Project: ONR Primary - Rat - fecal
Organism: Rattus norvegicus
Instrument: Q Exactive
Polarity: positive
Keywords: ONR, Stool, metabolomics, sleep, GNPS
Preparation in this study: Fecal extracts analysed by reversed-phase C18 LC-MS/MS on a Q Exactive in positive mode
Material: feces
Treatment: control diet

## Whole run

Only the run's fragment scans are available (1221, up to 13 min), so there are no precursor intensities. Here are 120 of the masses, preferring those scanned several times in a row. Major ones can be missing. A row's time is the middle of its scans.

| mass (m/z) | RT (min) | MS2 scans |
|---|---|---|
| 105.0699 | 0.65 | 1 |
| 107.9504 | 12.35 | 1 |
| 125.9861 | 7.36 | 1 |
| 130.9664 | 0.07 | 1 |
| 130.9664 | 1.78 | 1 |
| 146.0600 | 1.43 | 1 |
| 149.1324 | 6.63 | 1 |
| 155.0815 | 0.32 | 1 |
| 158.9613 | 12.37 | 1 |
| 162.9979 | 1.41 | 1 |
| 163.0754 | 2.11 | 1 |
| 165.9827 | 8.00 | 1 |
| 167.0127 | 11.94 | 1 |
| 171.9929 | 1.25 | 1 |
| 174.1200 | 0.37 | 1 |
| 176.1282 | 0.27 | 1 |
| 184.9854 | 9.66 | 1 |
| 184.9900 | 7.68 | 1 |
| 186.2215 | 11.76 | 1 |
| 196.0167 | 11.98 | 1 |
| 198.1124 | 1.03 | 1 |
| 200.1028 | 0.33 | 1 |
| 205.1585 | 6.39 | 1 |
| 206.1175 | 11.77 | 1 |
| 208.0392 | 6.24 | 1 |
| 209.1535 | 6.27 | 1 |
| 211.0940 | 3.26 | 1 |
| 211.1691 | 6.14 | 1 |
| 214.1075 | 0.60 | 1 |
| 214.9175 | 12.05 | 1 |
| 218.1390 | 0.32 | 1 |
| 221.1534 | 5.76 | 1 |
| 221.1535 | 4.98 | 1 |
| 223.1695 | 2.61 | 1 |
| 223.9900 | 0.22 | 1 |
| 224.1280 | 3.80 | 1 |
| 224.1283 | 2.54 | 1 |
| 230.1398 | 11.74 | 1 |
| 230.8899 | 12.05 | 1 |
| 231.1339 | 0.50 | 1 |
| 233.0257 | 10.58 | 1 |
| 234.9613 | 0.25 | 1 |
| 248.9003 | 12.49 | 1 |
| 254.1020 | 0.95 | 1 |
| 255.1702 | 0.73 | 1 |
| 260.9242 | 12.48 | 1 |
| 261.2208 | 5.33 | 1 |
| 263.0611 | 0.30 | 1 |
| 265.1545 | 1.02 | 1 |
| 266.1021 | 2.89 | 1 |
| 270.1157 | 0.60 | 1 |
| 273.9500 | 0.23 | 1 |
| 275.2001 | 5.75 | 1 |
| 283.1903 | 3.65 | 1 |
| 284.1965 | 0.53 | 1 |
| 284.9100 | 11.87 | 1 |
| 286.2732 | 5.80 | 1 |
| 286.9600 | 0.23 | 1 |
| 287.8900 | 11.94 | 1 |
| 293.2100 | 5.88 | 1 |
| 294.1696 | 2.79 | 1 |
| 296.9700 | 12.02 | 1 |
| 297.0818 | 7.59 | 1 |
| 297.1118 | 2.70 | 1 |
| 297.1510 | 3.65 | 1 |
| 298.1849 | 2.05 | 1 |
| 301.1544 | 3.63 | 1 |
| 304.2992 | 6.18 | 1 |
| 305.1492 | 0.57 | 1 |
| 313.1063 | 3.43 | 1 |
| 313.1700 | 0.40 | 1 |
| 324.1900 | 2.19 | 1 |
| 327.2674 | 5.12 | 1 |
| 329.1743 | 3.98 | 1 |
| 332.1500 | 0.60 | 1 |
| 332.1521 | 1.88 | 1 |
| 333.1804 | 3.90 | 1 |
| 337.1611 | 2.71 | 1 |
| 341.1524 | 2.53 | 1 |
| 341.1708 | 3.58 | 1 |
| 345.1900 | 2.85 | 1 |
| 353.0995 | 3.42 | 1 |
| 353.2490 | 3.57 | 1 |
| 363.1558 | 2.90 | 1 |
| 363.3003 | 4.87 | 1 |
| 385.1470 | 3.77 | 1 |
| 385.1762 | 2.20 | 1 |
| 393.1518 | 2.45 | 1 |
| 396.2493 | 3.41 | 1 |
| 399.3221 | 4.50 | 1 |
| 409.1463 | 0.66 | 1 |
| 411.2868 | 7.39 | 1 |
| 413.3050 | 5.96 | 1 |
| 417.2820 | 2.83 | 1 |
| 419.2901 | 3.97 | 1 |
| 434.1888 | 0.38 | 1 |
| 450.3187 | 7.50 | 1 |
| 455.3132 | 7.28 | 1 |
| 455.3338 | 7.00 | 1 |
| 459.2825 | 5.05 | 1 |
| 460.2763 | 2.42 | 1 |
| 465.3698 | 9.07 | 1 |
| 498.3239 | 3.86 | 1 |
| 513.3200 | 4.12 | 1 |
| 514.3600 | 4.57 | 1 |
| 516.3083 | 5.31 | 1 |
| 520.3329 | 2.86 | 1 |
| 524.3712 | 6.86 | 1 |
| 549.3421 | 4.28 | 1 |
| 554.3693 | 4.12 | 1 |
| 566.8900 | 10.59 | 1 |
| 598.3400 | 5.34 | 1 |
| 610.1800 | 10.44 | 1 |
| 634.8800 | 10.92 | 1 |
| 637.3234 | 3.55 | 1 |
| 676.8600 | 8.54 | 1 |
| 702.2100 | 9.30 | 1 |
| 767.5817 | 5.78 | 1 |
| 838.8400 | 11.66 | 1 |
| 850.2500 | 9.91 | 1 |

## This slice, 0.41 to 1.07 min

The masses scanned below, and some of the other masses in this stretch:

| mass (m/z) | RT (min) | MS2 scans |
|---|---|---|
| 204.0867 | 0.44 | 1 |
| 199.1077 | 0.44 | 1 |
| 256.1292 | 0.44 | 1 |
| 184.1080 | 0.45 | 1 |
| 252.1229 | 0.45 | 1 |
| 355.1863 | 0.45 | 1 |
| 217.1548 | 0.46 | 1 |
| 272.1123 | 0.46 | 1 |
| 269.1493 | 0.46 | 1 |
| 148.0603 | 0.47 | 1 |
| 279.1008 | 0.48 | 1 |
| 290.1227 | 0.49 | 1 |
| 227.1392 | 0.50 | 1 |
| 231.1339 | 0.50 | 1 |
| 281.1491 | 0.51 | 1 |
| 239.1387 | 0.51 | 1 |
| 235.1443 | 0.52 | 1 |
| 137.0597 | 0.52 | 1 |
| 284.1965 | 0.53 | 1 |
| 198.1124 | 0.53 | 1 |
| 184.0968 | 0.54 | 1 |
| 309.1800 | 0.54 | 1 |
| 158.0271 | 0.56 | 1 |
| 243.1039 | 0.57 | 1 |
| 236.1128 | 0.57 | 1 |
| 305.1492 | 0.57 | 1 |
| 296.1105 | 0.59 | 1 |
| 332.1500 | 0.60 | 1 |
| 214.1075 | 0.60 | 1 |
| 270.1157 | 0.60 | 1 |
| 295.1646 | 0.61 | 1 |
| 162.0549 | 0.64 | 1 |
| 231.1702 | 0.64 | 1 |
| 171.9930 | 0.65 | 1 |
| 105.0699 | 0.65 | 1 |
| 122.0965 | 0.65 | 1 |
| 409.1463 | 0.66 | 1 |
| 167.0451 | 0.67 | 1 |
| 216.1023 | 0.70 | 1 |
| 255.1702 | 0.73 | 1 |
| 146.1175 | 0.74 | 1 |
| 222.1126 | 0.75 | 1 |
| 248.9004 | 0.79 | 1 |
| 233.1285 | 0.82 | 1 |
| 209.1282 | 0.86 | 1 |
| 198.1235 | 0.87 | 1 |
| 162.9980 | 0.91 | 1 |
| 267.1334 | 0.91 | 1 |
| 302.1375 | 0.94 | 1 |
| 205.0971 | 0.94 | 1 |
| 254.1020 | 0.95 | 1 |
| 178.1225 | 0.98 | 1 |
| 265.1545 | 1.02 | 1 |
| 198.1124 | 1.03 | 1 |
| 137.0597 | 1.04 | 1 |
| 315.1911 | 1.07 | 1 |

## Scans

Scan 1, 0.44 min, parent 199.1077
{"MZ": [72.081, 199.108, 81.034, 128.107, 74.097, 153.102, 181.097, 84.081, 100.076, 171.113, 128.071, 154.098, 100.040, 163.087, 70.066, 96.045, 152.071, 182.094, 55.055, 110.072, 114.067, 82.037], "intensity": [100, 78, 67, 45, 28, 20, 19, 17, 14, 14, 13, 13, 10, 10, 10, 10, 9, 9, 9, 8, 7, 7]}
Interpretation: Ion formula C9H15N2O3+; adduct and structure open. Estimated probability 0.99.
Annotated peaks:
  m/z 55.055 C4H7+
  m/z 70.066 C4H8N+
  m/z 72.081 C4H10N+
  m/z 74.097 C4H12N+
  m/z 81.034 C5H5O+
  m/z 84.081 C5H10N+
  m/z 96.045 C5H6NO+
  m/z 100.040 C4H6NO2+ loss of C5H9NO
  m/z 100.076 C5H10NO+ loss of C4H5NO2
  m/z 128.071 C6H10NO2+ loss of C3H5NO
  m/z 128.107 C7H14NO+ loss of C2HNO2
  m/z 152.071 C8H10NO2+ loss of CH5NO
  m/z 153.102 C8H13N2O+ loss of CH2O2
  m/z 163.087 C9H11N2O+ loss of 2 H2O
  m/z 171.113 C8H15N2O2+ loss of CO
  m/z 181.097 C9H13N2O2+ loss of H2O
  m/z 199.108 C9H15N2O3+ precursor

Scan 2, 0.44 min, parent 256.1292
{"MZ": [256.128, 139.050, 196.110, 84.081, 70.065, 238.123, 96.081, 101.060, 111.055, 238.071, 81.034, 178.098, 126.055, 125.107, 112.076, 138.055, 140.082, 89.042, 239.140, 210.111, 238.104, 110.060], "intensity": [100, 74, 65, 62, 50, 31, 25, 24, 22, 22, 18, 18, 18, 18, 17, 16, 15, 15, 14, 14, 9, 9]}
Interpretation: Best ion formula, uncertain: C11H18N3O4+. Estimated probability 0.70.
Annotated peaks:
  m/z 70.065 C4H8N+
  m/z 81.034 C5H5O+
  m/z 84.081 C5H10N+
  m/z 96.081 C6H10N+
  m/z 101.060 C5H9O2+
  m/z 110.060 C6H8NO+
  m/z 111.055 C5H7N2O+
  m/z 112.076 C6H10NO+
  m/z 125.107 C7H13N2+
  m/z 126.055 C6H8NO2+
  m/z 138.055 C7H8NO2+
  m/z 139.050 C6H7N2O2+
  m/z 140.082 C6H10N3O+
  m/z 178.098 C9H12N3O+ loss of C2H6O3
  m/z 256.128 C11H18N3O4+ precursor

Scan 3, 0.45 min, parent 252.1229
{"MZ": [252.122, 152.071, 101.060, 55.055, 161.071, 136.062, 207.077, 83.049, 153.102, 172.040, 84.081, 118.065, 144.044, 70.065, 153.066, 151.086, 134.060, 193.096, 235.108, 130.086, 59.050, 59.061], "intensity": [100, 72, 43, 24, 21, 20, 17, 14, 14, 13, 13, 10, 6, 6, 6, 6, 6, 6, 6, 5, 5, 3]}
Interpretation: Ion formula C13H18NO4+; adduct and structure open. Estimated probability 0.99.
Annotated peaks:
  m/z 55.055 C4H7+
  m/z 59.050 C3H7O+
  m/z 70.065 C4H8N+
  m/z 83.049 C5H7O+
  m/z 84.081 C5H10N+
  m/z 101.060 C5H9O2+
  m/z 118.065 C8H8N+
  m/z 130.086 C6H12NO2+
  m/z 134.060 C8H8NO+
  m/z 152.071 C8H10NO2+
  m/z 172.040 C10H6NO2+
  m/z 252.122 C13H18NO4+ precursor

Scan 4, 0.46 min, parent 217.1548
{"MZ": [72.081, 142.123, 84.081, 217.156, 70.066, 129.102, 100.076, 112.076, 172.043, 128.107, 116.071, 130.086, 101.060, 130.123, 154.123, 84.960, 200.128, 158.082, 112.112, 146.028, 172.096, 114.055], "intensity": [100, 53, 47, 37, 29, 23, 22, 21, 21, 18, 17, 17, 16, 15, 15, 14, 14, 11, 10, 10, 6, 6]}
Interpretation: Ion C10H21N2O3+, likely [M+H]+ of C10H20N2O3; structure open. Estimated probability 0.91. Likely class: Carboxylic acids and derivatives.
Annotated peaks:
  m/z 70.066 C4H8N+
  m/z 72.081 C4H10N+
  m/z 84.081 C5H10N+
  m/z 100.076 C5H10NO+
  m/z 101.060 C5H9O2+
  m/z 112.076 C6H10NO+
  m/z 112.112 C7H14N+
  m/z 114.055 C5H8NO2+
  m/z 116.071 C5H10NO2+
  m/z 128.107 C7H14NO+ loss of C3H7NO2
  m/z 129.102 C6H13N2O+ loss of C4H8O2
  m/z 130.086 C6H12NO2+ loss of C4H9NO
  m/z 130.123 C7H16NO+ loss of C3H5NO2
  m/z 142.123 C8H16NO+ loss of C2H5NO2
  m/z 154.123 C9H16NO+ loss of CH5NO2
  m/z 158.082 C7H12NO3+ loss of C3H9N
  m/z 172.096 C8H14NO3+ loss of C2H7N
  m/z 200.128 C10H18NO3+ loss of NH3
  m/z 217.156 C10H21N2O3+ precursor

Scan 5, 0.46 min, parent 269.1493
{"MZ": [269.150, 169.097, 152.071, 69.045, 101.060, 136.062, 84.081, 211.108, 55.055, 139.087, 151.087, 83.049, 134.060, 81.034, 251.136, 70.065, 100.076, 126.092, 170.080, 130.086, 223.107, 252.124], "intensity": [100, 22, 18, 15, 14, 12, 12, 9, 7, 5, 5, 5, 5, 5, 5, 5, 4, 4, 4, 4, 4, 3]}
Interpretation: Ion formula C13H21N2O4+; adduct and structure open. Another ion of the same compound would help confirm this. Estimated probability 0.92.
Annotated peaks:
  m/z 55.055 C4H7+
  m/z 69.045 C3H5N2+
  m/z 70.065 C4H8N+
  m/z 81.034 C5H5O+
  m/z 83.049 C5H7O+
  m/z 84.081 C5H10N+
  m/z 100.076 C5H10NO+
  m/z 101.060 C5H9O2+
  m/z 126.092 C7H12NO+
  m/z 130.086 C6H12NO2+
  m/z 134.060 C8H8NO+
  m/z 139.087 C7H11N2O+
  m/z 151.087 C8H11N2O+
  m/z 152.071 C8H10NO2+
  m/z 169.097 C8H13N2O2+
  m/z 170.080 C8H12NO3+ loss of C5H9NO
  m/z 211.108 C10H15N2O3+ loss of C3H6O
  m/z 223.107 C11H15N2O3+ loss of C2H6O
  m/z 252.124 C13H18NO4+ loss of NH3
  m/z 269.150 C13H21N2O4+ precursor

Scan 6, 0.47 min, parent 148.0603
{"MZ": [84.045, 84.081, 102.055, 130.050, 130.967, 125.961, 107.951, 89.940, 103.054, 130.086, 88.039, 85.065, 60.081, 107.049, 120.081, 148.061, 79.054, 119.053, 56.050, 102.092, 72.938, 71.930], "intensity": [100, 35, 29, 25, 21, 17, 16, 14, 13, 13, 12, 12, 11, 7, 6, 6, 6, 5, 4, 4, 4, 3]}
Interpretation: Best structure, with high confidence: glutamic acid, NC(CCC(=O)O)C(=O)O (C5H9NO4, [M+H]+). Estimated probability 0.92. Likely class: Carboxylic acids and derivatives.
Annotated peaks:
  m/z 56.050 C3H6N+ loss of C2H4O4
  m/z 60.081 C3H10N+ loss of C2O4
  m/z 84.045 C4H6NO+ loss of CH2O2 + H2O
  m/z 88.039 C3H6NO2+ loss of C2H4O2
  m/z 102.055 C4H8NO2+ loss of CH2O2
  m/z 130.050 C5H8NO3+ loss of H2O
  m/z 148.061 C5H10NO4+ precursor
Possible structures for C5H9NO4 [M+H]+ (probability):
  glutamic acid, NC(CCC(=O)O)C(=O)O: 92%
  not listed: 8%

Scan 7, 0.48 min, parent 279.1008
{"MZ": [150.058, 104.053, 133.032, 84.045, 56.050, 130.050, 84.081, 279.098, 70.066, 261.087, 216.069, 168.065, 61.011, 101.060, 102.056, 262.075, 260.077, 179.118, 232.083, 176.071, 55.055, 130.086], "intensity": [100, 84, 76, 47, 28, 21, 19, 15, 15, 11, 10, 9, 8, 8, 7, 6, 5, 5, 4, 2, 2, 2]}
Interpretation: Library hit: gamma-Glutamylmethionine; C10H18N2O5S; [M+H]+; CSCCC(N=C(O)CCC(N)C(=O)O)C(=O)O.
Annotated peaks:
  m/z 56.050 C3H6N+
  m/z 61.011 C2H5S+
  m/z 84.045 C4H6NO+
  m/z 102.056 C4H8NO2+ (piece *CCC(N)C(=O)O)
  m/z 104.053 C4H10NS+
  m/z 130.050 C5H8NO3+
  m/z 133.032 C5H9O2S+ (piece *C(CCSC)C(=O)O)
  m/z 150.058 C5H12NO2S+
  m/z 168.065 C8H10NO3+
  m/z 216.069 C9H14NO3S+ loss of CH5NO2
  m/z 262.075 C10H16NO5S+ loss of NH3
  m/z 279.098 C10H19N2O5S+ precursor

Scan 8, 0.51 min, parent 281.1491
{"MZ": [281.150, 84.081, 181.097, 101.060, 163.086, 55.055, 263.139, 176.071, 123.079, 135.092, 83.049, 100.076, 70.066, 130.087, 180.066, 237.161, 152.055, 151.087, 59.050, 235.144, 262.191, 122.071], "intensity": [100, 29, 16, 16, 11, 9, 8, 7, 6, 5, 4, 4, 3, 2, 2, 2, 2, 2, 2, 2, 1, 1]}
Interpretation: Ion C14H21N2O4+, likely [M+H]+ of C14H20N2O4; structure open. Estimated probability 0.73.
Annotated peaks:
  m/z 55.055 C4H7+
  m/z 59.050 C3H7O+
  m/z 70.066 C4H8N+
  m/z 83.049 C5H7O+
  m/z 84.081 C5H10N+
  m/z 100.076 C5H10NO+
  m/z 101.060 C5H9O2+
  m/z 130.087 C6H12NO2+
  m/z 135.092 C8H11N2+
  m/z 151.087 C8H11N2O+
  m/z 163.086 C9H11N2O+
  m/z 176.071 C10H10NO2+
  m/z 180.066 C9H10NO3+
  m/z 181.097 C9H13N2O2+
  m/z 235.144 C13H19N2O2+ loss of CH2O2
  m/z 263.139 C14H19N2O3+ loss of H2O
  m/z 281.150 C14H21N2O4+ precursor
Possible structures for C14H20N2O4 [M+H]+ (probability):
  2-(5-aminopentanoylamino)-3-(4-hydroxyphenyl)propanoic acid, NCCCCC(=O)NC(Cc1ccc(O)cc1)C(=O)O: 31%
  Val-Tyr, CC(C)C(N)C(=O)NC(Cc1ccc(O)cc1)C(=O)O: 8%
  not listed: 61%

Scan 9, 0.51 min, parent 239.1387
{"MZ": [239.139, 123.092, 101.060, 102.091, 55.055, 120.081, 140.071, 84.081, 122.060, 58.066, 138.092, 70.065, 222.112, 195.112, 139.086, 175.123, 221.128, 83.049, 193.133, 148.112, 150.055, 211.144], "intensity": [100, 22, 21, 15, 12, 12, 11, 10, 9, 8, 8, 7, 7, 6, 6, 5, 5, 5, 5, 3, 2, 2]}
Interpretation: Ion formula C12H19N2O3+; adduct and structure open. Estimated probability 0.97.
Annotated peaks:
  m/z 55.055 C4H7+
  m/z 58.066 C3H8N+
  m/z 70.065 C4H8N+
  m/z 83.049 C5H7O+
  m/z 84.081 C5H10N+
  m/z 101.060 C5H9O2+
  m/z 102.091 C5H12NO+
  m/z 120.081 C8H10N+
  m/z 122.060 C7H8NO+
  m/z 123.092 C7H11N2+
  m/z 138.092 C8H12NO+
  m/z 139.086 C7H11N2O+
  m/z 140.071 C7H10NO2+ loss of C5H9NO
  m/z 148.112 C10H14N+ loss of C2H5NO3
  m/z 150.055 C8H8NO2+ loss of C4H11NO
  m/z 175.123 C11H15N2+ loss of CH2O2 + H2O
  m/z 193.133 C11H17N2O+ loss of CH2O2
  m/z 195.112 C10H15N2O2+ loss of C2H4O
  m/z 211.144 C11H19N2O2+ loss of CO
  m/z 221.128 C12H17N2O2+ loss of H2O
  m/z 222.112 C12H16NO3+ loss of NH3
  m/z 239.139 C12H19N2O3+ precursor

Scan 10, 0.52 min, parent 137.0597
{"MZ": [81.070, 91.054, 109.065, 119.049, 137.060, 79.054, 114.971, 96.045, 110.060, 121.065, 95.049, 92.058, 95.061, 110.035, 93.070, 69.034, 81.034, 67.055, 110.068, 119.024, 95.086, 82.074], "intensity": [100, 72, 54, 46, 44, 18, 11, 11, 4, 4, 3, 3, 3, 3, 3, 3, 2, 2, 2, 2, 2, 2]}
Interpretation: Ion formula C8H9O2+; adduct and structure open. Estimated probability 1.00.
Annotated peaks:
  m/z 79.054 C6H7+ loss of C2H2O2
  m/z 81.070 C6H9+ loss of C2O2
  m/z 91.054 C7H7+ loss of CH2O2
  m/z 109.065 C7H9O+ loss of CO
  m/z 119.049 C8H7O+ loss of H2O
  m/z 137.060 C8H9O2+ precursor

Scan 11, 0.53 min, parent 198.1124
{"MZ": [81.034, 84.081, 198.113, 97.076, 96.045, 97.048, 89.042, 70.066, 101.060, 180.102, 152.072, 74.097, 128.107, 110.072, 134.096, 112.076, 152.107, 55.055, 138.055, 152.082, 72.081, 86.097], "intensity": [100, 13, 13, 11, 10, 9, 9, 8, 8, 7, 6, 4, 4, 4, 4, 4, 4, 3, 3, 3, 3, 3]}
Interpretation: Ion C10H16NO3+, likely [M+H]+ of C10H15NO3; structure open. Estimated probability 0.86.
Annotated peaks:
  m/z 70.066 C4H8N+
  m/z 74.097 C4H12N+
  m/z 81.034 C5H5O+
  m/z 84.081 C5H10N+
  m/z 96.045 C5H6NO+
  m/z 101.060 C5H9O2+ loss of C5H7NO
  m/z 128.107 C7H14NO+ loss of C3H2O2
  m/z 152.072 C8H10NO2+ loss of C2H6O
  m/z 180.102 C10H14NO2+ loss of H2O
  m/z 198.113 C10H16NO3+ precursor
Possible structures for C10H15NO3 [M+H]+ (probability):
  2-(furan-2-ylmethylamino)-3-methylbutanoic acid, CC(C)C(NCc1ccco1)C(=O)O: 45%
  5-(furan-2-ylmethylamino)pentanoic acid, O=C(O)CCCCNCc1ccco1: 4%
  N-(furan-2-ylmethyl)-5-hydroxypentanamide, O=C(CCCCO)NCc1ccco1: 3%
  not listed: 48%

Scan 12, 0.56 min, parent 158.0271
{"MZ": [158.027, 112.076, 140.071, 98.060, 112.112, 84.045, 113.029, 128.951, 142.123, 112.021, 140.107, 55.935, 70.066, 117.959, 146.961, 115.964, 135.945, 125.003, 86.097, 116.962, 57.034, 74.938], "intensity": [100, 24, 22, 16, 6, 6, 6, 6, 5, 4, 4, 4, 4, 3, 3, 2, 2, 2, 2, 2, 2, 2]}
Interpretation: Best ion formula, uncertain: C6H8NO2S+. The call may need more than this one scan.

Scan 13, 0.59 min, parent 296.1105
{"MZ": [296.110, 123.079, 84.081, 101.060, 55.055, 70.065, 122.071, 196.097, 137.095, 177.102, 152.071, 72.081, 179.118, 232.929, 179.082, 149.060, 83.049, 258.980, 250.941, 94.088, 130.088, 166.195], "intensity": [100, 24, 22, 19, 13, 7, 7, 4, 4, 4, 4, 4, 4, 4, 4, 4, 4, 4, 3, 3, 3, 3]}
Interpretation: Best ion formula, uncertain: C12H19NNaO6+. Another ion of the same compound would help confirm this. Estimated probability 0.83.
Annotated peaks:
  m/z 55.055 C4H7+
  m/z 70.065 C4H8N+
  m/z 72.081 C4H10N+
  m/z 83.049 C5H7O+
  m/z 84.081 C5H10N+
  m/z 101.060 C5H9O2+
  m/z 123.079 C6H12NaO+
  m/z 137.095 C9H13O+
  m/z 149.060 C9H9O2+
  m/z 152.071 C8H10NO2+
  m/z 196.097 C10H14NO3+
  m/z 296.110 C12H19NNaO6+ precursor

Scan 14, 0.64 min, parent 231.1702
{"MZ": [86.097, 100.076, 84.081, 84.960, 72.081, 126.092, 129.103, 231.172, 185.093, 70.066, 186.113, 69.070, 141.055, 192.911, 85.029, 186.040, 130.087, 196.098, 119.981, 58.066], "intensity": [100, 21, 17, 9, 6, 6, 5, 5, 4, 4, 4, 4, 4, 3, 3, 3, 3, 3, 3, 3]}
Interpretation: Ion C11H23N2O3+, likely [M+H]+ of C11H22N2O3; structure open. Estimated probability 0.94. Likely class: Carboxylic acids and derivatives.
Annotated peaks:
  m/z 70.066 C4H8N+
  m/z 72.081 C4H10N+
  m/z 84.081 C5H10N+
  m/z 86.097 C5H12N+
  m/z 100.076 C5H10NO+
  m/z 126.092 C7H12NO+
  m/z 129.103 C6H13N2O+
  m/z 186.113 C9H16NO3+ loss of C2H7N
  m/z 231.172 C11H23N2O3+ precursor

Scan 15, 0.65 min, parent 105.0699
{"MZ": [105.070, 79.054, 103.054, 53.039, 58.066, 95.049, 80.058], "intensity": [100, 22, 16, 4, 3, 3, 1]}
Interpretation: Ion formula C8H9+; adduct and structure open. Estimated probability 1.00.
Annotated peaks:
  m/z 53.039 C4H5+ loss of C4H4
  m/z 79.054 C6H7+ loss of C2H2
  m/z 105.070 C8H9+ precursor

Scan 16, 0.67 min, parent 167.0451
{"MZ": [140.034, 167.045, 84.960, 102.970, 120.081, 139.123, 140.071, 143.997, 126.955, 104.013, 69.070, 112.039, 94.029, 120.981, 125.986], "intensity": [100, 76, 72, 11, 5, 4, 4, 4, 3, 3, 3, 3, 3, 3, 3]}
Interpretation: Ion C7H7N2O3+, likely [M+H]+ of C7H6N2O3; structure open. Estimated probability 0.99. Likely class: Pyridines and derivatives.
Annotated peaks:
  m/z 140.034 C6H6NO3+ loss of HCN
  m/z 167.045 C7H7N2O3+ precursor
Possible structures for C7H6N2O3 [M+H]+ (probability):
  6-carbamoylpyridine-2-carboxylic acid, NC(=O)c1cccc(C(=O)O)n1: 12%
  2-carbamoylpyridine-4-carboxylic acid, NC(=O)c1cc(C(=O)O)ccn1: 8%
  not listed: 80%

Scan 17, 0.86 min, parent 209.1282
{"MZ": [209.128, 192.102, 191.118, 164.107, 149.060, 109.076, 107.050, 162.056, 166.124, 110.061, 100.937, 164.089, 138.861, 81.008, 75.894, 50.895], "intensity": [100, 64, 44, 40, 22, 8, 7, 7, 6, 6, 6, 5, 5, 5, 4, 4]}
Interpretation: Ion formula C11H17N2O2+; adduct and structure open. Estimated probability 1.00.
Annotated peaks:
  m/z 81.008 C3HN2O+
  m/z 107.050 C7H7O+
  m/z 109.076 C6H9N2+
  m/z 110.061 C6H8NO+ loss of C5H9NO
  m/z 149.060 C9H9O2+ loss of C2H8N2
  m/z 164.107 C10H14NO+ loss of CH3NO
  m/z 191.118 C11H15N2O+ loss of H2O
  m/z 192.102 C11H14NO2+ loss of NH3
  m/z 209.128 C11H17N2O2+ precursor

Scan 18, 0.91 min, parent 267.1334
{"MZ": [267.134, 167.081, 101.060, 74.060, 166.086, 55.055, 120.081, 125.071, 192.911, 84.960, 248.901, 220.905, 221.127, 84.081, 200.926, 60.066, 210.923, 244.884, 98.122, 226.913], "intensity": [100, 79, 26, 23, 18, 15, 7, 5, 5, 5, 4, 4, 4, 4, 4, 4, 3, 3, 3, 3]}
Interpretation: Ion C13H19N2O4+, likely [M+H]+ of C13H18N2O4; structure open. Estimated probability 0.97. Likely class: Carboxylic acids and derivatives.
Annotated peaks:
  m/z 55.055 C4H7+
  m/z 74.060 C3H8NO+
  m/z 84.081 C5H10N+
  m/z 101.060 C5H9O2+
  m/z 120.081 C8H10N+
  m/z 125.071 C6H9N2O+
  m/z 166.086 C9H12NO2+
  m/z 167.081 C8H11N2O2+
  m/z 267.134 C13H19N2O4+ precursor

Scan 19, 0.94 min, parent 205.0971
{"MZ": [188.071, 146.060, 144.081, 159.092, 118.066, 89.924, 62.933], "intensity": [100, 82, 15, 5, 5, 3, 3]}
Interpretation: Putatively Tryptophan (C11H12N2O2, [M+H]+): c1ccc2[nH]cc(CC(N)C(=O)O)c2c1 Ambiguous: O=C(O)CNCc1c[nH]c2ccccc12 fits too. Compound class: Organoheterocyclic compounds / Indoles and derivatives.
Annotated peaks:
  m/z 118.066 C8H8N+ loss of C3H5NO2
  m/z 144.081 C10H10N+ loss of CH3NO2
  m/z 146.060 C9H8NO+ loss of C2H5NO
  m/z 159.092 C10H11N2+ loss of CH2O2
  m/z 188.071 C11H10NO2+ loss of NH3

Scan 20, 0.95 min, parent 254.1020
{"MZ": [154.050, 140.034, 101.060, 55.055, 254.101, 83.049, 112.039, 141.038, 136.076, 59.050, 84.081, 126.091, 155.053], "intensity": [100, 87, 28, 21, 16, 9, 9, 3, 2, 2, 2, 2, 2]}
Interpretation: Ion formula C12H16NO5+; adduct and structure open. Estimated probability 0.99. Likely class: Pyridines and derivatives.
Annotated peaks:
  m/z 55.055 C4H7+
  m/z 83.049 C5H7O+
  m/z 101.060 C5H9O2+
  m/z 112.039 C5H6NO2+
  m/z 140.034 C6H6NO3+
  m/z 154.050 C7H8NO3+
  m/z 254.101 C12H16NO5+ precursor

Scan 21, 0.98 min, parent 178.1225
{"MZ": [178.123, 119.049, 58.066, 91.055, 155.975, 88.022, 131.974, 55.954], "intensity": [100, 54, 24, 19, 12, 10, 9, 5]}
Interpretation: Ion formula C11H16NO+; adduct and structure open. Estimated probability 1.00.
Annotated peaks:
  m/z 58.066 C3H8N+
  m/z 91.055 C7H7+ loss of C4H9NO
  m/z 119.049 C8H7O+ loss of C3H9N
  m/z 178.123 C11H16NO+ precursor
Possible structures for C11H16NO [M]+ (probability):
  trimethyl(phenacyl)azanium, C[N+](C)(C)CC(=O)c1ccccc1: 23%
  (3-formylphenyl)methyl-trimethylazanium, C[N+](C)(C)Cc1cccc(C=O)c1: 18%
  (2-formylphenyl)methyl-trimethylazanium, C[N+](C)(C)Cc1ccccc1C=O: 17%
  (4-formylphenyl)methyl-trimethylazanium, C[N+](C)(C)Cc1ccc(C=O)cc1: 4%
  not listed: 38%

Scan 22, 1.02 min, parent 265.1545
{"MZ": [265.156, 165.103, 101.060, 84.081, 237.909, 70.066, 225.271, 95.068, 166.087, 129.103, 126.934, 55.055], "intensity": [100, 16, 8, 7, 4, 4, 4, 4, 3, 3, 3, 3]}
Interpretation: Ion formula C14H21N2O3+; adduct and structure open. Estimated probability 0.99.
Annotated peaks:
  m/z 55.055 C4H7+
  m/z 70.066 C4H8N+
  m/z 84.081 C5H10N+
  m/z 101.060 C5H9O2+
  m/z 129.103 C6H13N2O+
  m/z 165.103 C9H13N2O+
  m/z 166.087 C9H12NO2+ loss of C5H9NO
  m/z 265.156 C14H21N2O3+ precursor

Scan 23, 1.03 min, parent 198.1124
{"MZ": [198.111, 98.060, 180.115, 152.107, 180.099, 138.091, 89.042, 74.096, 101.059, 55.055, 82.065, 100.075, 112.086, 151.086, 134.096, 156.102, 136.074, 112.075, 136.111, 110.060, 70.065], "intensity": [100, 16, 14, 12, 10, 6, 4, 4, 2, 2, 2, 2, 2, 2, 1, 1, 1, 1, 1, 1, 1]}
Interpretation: Ion formula C10H16NO3+; adduct and structure open. Estimated probability 1.00.
Annotated peaks:
  m/z 55.055 C4H7+
  m/z 70.065 C4H8N+
  m/z 74.096 C4H12N+
  m/z 82.065 C5H8N+
  m/z 98.060 C5H8NO+
  m/z 100.075 C5H10NO+ loss of C5H6O2
  m/z 101.059 C5H9O2+ loss of C5H7NO
  m/z 110.060 C6H8NO+ loss of C4H8O2
  m/z 112.075 C6H10NO+ loss of C4H6O2
  m/z 134.096 C9H12N+ loss of CH2O2 + H2O
  m/z 136.111 C9H14N+ loss of CH2O3
  m/z 138.091 C8H12NO+ loss of C2H4O2
  m/z 152.107 C9H14NO+ loss of CH2O2
  m/z 156.102 C8H14NO2+ loss of C2H2O
  m/z 198.111 C10H16NO3+ precursor
Possible structures for C10H15NO3 [M+H]+ (probability):
  5-(pent-4-ynoylamino)pentanoic acid, C#CCCC(=O)NCCCCC(=O)O: 11%
  not listed: 89%

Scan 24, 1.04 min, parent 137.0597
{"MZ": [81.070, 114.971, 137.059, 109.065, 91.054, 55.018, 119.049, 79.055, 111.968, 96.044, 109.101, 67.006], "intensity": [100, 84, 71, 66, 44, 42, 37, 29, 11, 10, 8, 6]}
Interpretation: Ion formula C8H9O2+; adduct and structure open. Estimated probability 1.00.
Annotated peaks:
  m/z 55.018 C3H3O+ loss of C5H6O
  m/z 79.055 C6H7+ loss of C2H2O2
  m/z 81.070 C6H9+ loss of C2O2
  m/z 91.054 C7H7+ loss of CH2O2
  m/z 109.065 C7H9O+ loss of CO
  m/z 119.049 C8H7O+ loss of H2O
  m/z 137.059 C8H9O2+ precursor
Possible structures for C8H8O2 [M+H]+ (probability):
  Phenylacetic acid, O=C(O)Cc1ccccc1: 13%
  5-[(E)-but-2-enylidene]furan-2-one, CC=CC=C1C=CC(=O)O1: 3%
  not listed: 84%

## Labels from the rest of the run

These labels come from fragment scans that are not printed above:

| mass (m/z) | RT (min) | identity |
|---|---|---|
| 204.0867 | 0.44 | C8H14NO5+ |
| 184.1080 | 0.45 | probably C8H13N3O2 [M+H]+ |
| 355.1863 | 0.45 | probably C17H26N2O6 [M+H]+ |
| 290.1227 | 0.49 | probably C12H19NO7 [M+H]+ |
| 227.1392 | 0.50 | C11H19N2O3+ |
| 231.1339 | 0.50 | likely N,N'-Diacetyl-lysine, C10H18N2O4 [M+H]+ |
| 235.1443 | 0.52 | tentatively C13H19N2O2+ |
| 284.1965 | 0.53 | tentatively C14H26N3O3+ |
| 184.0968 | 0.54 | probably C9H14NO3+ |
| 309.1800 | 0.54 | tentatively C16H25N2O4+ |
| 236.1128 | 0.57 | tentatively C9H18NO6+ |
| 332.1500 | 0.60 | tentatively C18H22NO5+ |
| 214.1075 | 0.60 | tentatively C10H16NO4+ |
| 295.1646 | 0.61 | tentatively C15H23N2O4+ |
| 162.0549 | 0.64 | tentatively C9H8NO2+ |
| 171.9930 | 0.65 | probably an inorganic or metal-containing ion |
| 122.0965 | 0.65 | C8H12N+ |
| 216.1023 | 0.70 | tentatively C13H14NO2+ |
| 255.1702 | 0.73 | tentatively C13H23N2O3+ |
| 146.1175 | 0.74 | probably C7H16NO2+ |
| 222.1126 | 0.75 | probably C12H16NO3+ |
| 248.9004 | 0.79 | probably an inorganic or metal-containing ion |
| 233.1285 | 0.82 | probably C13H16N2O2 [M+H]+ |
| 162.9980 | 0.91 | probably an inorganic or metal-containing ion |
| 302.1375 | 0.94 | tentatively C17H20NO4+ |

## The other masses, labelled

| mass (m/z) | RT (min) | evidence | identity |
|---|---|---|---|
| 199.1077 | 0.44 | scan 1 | C9H15N2O3+ |
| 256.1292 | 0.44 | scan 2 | tentatively C11H18N3O4+ |
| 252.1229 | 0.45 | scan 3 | C13H18NO4+ |
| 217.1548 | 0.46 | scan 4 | probably C10H20N2O3 [M+H]+ |
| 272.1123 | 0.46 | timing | probably [M+H-H2O]+ of the molecule that gives 290.1227 (C12H19NO7) |
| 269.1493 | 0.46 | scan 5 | probably C13H21N2O4+ |
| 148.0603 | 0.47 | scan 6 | glutamic acid, C5H9NO4 [M+H]+ |
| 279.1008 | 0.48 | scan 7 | putatively gamma-Glutamylmethionine, C10H18N2O5S [M+H]+ |
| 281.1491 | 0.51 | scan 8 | probably C14H20N2O4 [M+H]+ |
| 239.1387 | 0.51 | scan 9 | C12H19N2O3+ |
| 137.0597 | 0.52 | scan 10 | C8H9O2+ |
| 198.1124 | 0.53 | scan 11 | probably C10H15NO3 [M+H]+ |
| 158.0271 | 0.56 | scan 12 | tentatively C6H8NO2S+ |
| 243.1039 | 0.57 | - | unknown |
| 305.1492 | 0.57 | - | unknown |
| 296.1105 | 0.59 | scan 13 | tentatively C12H19NNaO6+ |
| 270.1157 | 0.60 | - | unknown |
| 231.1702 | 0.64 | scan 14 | probably C11H22N2O3 [M+H]+ |
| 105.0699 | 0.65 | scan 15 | C8H9+ |
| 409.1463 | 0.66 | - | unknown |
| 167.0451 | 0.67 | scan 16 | probably C7H6N2O3 [M+H]+ |
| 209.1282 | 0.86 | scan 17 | C11H17N2O2+ |
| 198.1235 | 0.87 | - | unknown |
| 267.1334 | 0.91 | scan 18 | probably C13H18N2O4 [M+H]+ |
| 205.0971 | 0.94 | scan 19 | putatively Tryptophan or an isomer, C11H12N2O2 [M+H]+ |
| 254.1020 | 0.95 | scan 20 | C12H16NO5+ |
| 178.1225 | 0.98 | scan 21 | C11H16NO+ |
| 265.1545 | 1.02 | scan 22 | C14H21N2O3+ |
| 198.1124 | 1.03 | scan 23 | C10H16NO3+ |
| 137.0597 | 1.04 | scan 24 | C8H9O2+ |
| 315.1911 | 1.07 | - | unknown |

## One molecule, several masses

- At 0.49 min, 2 masses probably come from one molecule, C12H19NO7: 290.1227 [M+H]+ and 272.1123 [M+H-H2O]+.